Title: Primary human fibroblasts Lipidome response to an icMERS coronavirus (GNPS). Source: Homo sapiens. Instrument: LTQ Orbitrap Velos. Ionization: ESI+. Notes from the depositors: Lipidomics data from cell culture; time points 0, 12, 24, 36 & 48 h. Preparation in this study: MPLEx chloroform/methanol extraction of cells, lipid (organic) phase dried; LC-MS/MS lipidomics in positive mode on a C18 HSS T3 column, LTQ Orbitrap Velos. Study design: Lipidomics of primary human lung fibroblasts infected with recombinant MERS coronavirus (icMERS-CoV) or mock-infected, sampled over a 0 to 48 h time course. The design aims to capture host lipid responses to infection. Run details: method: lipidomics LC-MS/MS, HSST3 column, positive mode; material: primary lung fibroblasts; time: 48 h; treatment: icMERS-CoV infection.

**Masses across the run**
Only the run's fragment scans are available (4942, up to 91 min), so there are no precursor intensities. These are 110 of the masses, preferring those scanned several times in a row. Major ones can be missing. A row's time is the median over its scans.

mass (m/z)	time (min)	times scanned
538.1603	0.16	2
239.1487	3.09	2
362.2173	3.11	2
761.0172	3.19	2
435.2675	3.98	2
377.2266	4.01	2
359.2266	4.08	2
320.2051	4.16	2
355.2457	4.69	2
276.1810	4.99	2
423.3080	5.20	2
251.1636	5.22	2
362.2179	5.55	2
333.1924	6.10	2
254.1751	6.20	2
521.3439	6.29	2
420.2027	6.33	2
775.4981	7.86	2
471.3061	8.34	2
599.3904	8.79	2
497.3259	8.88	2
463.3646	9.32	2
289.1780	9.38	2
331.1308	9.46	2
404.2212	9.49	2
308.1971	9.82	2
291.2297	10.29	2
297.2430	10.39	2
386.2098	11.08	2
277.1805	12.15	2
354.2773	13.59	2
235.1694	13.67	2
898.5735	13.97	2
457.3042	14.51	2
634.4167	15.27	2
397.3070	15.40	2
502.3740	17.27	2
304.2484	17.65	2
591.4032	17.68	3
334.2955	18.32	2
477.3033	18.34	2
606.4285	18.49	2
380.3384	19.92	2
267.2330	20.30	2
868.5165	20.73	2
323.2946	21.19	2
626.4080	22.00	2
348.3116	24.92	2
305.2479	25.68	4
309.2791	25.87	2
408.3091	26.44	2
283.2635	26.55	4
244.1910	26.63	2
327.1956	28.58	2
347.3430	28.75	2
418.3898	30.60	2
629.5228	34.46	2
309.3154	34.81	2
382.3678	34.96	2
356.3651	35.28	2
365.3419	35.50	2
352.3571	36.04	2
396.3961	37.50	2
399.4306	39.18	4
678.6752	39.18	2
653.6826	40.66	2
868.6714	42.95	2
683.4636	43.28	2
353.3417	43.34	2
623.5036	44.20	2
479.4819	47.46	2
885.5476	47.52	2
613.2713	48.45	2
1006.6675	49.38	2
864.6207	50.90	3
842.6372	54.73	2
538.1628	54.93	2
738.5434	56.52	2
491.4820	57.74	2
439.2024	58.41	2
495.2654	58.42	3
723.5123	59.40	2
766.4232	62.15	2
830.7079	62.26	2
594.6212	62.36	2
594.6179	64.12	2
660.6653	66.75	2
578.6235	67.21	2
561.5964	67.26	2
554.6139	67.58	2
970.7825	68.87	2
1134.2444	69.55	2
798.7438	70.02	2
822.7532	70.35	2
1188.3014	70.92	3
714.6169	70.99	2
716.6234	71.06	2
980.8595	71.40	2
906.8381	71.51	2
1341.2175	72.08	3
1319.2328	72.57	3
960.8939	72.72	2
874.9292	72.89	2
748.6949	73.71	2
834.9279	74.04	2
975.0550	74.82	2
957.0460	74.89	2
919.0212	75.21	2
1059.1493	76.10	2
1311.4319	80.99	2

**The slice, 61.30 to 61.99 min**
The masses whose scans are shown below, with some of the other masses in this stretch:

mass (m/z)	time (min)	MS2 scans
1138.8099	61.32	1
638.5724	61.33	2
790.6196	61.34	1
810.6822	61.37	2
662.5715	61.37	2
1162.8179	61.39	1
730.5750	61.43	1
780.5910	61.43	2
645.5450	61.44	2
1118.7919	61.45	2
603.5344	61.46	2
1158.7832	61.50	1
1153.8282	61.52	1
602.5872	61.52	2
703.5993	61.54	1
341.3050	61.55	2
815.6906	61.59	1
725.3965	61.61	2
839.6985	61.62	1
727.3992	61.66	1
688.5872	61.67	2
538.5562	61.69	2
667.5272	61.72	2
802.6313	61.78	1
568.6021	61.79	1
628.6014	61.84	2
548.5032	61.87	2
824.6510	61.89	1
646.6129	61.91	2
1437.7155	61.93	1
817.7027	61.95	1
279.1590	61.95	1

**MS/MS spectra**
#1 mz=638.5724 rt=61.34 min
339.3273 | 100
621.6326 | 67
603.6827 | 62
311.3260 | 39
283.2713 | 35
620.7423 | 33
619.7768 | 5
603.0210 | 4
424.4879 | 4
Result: Ion formula probably C39H76NO5+. This scan alone may not settle the call.

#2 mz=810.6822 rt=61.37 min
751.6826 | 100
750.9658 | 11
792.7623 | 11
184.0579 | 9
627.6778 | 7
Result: Tentatively the lipid HexCer 42:1;O3 (C48H93NO9, [M+H-H2O]+).
Annotated peaks: 627.6778: C45H87+ | 751.6826: C47H91O6+

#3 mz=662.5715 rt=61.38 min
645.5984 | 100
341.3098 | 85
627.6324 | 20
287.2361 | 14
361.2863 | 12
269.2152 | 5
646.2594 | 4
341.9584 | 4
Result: Ion formula probably C41H76NO5+. Much of the strong signal is not assigned to this ion.

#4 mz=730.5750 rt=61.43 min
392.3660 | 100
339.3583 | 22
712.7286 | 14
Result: Ion formula probably C41H81NO7P+. Class: Glycerophospholipids.

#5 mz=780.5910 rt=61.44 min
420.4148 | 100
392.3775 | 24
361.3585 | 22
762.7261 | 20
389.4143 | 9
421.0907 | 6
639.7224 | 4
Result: Composition C45H83NO7P+; not identified further. This scan alone may not settle the call. Much of the strong signal is not assigned to this ion.

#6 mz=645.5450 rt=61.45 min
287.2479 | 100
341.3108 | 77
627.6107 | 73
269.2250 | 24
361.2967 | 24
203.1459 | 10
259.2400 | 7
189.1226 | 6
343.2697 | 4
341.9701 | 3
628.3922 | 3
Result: Ion formula probably C41H73O5+. This scan alone may not settle the call. Much of the strong signal is not assigned to this ion.

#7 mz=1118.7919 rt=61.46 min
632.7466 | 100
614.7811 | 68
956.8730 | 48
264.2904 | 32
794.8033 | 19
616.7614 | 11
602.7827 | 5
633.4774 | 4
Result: Composition C60H112NO17+; not identified further. This scan alone may not settle the call. Much of the strong signal is not assigned to this ion.

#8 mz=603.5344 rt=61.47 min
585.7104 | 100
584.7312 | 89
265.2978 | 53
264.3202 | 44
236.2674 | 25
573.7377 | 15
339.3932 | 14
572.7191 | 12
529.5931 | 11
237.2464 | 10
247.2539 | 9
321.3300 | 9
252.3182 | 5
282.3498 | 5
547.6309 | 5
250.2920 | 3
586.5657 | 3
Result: Ion formula probably C39H71O4+. Much of the strong signal is not assigned to this ion.

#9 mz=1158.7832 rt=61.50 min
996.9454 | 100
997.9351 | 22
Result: Ion formula probably C60H113NNaO18+. This scan alone may not settle the call.

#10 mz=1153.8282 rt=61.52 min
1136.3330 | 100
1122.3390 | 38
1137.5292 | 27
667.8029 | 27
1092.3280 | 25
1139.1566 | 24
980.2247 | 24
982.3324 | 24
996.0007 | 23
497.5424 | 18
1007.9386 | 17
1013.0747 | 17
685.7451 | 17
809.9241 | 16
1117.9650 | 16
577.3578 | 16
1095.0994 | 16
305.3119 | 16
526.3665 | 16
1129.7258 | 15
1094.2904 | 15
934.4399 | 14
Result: Ion formula probably C60H117N2O18+. Another ion of the same compound would help confirm this.

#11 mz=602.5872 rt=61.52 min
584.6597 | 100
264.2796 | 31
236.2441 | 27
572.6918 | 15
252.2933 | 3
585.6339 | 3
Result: Composition C40H76NO2+; not identified further. This scan alone may not settle the call. Much of the strong signal is not assigned to this ion.

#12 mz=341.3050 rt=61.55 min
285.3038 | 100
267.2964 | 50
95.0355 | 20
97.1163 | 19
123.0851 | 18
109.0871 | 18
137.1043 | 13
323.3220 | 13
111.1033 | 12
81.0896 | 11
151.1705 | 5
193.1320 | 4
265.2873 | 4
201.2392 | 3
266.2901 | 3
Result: Ion formula probably C21H41O3+. This scan alone may not settle the call.

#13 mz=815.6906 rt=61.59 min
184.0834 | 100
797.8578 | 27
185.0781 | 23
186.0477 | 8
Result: Tentatively the lipid SM 42:2;O2 (C47H93N2O6P, [M+H]+). What was isolated is the M+2 isotope of that ion.

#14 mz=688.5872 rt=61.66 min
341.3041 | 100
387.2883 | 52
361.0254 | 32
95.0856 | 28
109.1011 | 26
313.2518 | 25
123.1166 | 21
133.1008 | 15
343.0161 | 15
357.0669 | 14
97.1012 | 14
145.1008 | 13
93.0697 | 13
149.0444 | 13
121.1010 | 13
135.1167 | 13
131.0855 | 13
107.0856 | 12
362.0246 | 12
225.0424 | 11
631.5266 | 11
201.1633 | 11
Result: Lipid: DG 18:0_22:5 (C43H74O5, [M+NH4]+). Double-bond positions are not determined.
Annotated peaks: 93.0697: C7H9+ | 95.0856: C7H11+ | 97.1012: C7H13+ | 107.0856: C8H11+ | 109.1011: C8H13+ | 121.1010: C9H13+ | 123.1166: C9H15+ | 131.0855: C10H11+ | 133.1008: C10H13+ | 135.1167: C10H15+ | 145.1008: C11H13+ | 149.0444: C5H9O5+ | 201.1633: C15H21+ | 313.2518: C22H33O+ | 341.3041: C21H41O3+ | 387.2883: C25H39O3+ | 631.5266: C40H71O5+

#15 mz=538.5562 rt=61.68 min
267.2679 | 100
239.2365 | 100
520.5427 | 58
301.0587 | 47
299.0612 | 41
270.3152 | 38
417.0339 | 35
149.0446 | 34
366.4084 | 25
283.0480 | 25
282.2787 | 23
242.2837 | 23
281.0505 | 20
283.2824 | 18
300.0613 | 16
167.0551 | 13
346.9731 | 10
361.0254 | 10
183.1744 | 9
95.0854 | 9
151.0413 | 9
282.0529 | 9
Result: Small ions: 95.0854 C7H11+.

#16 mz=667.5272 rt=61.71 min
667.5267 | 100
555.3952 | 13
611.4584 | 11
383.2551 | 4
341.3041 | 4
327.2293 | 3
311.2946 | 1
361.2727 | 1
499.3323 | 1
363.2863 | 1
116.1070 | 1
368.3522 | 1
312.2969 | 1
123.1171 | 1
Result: Composition C41H72NaO5+; not identified further.

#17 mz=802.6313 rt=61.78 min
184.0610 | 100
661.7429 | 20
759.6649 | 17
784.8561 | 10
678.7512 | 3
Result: Tentatively the lipid PE 40:1 (C45H88NO8P, [M+H]+).
Annotated peaks: 184.0610: C8H10NO4+

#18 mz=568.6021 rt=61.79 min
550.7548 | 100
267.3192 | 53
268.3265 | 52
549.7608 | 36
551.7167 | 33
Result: Ion formula probably C37H78NO2+.

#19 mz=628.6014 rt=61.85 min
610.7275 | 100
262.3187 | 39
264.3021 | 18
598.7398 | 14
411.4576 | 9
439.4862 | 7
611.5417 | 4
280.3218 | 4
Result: Composition C42H78NO2+; not identified further. This scan alone may not settle the call. Much of the strong signal is not assigned to this ion.

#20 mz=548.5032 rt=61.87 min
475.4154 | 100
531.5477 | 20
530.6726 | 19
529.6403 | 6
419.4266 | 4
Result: Ion formula probably C35H66NO3+. This scan alone may not settle the call.
Annotated peaks: 419.4266: C29H55O+ | 475.4154: C31H55O3+

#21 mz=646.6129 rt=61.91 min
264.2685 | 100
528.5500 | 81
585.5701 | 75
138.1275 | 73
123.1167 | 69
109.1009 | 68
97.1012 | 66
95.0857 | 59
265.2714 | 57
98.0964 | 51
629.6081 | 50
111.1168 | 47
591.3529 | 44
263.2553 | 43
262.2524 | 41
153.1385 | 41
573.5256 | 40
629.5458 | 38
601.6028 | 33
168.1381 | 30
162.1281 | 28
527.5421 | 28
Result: Ion formula probably C42H80NO3+. This scan alone may not settle the call.
Annotated peaks: 95.0857: C7H11+ | 97.1012: C7H13+ | 109.1009: C8H13+ | 111.1168: C8H15+ | 123.1167: C9H15+ | 162.1281: C11H16N+ | 168.1381: C10H18NO+ | 262.2524: C18H32N+ | 264.2685: C18H34N+ | 528.5500: C37H70N+ | 573.5256: C38H69O3+ | 629.6081: C42H79NO2+•

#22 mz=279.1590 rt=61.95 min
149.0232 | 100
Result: [M+H]+ of C16H22O4; a weak lead is Dibutyl phthalate, CCCCOC(=O)c1ccccc1C(=O)OCCCC or something close to it. Class: Benzene and substituted derivatives.
Annotated peaks: 149.0232: C8H5O3+

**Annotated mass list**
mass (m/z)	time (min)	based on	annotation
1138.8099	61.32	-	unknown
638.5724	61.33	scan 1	tentatively C39H76NO5+
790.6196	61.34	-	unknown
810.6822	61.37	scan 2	tentatively HexCer 42:1;O3, C48H93NO9 [M+H-H2O]+
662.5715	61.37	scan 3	tentatively C41H76NO5+ (the spectrum may be mixed)
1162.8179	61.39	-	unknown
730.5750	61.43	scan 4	tentatively C41H81NO7P+
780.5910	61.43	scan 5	probably C45H83NO7P+ (the spectrum may be mixed)
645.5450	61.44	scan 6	tentatively C41H73O5+ (the spectrum may be mixed)
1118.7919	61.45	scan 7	probably C60H112NO17+ (the spectrum may be mixed)
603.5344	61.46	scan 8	tentatively C39H71O4+ (the spectrum may be mixed)
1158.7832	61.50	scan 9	tentatively C60H113NNaO18+
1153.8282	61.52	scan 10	tentatively C60H117N2O18+
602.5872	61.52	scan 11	probably C40H76NO2+ (the spectrum may be mixed)
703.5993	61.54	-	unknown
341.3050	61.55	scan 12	tentatively C21H41O3+
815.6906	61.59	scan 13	perhaps an isotope peak of C47H94N2O6P+
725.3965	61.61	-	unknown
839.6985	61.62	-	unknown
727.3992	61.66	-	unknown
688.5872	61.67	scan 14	DG 18:0_22:5, C43H74O5 [M+NH4]+
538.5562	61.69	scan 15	unknown
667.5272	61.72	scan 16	probably C41H72NaO5+
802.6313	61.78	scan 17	tentatively PE 40:1, C45H88NO8P [M+H]+
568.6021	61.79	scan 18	tentatively C37H78NO2+
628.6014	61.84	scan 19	probably C42H78NO2+ (the spectrum may be mixed)
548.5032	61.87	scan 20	tentatively C35H66NO3+
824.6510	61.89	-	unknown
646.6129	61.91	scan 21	tentatively C42H80NO3+
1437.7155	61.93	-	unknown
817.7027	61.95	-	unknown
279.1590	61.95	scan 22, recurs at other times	tentatively Dibutyl phthalate or an isomer, C16H22O4 [M+H]+, usually a lab contaminant (perhaps background, or a peak's tail)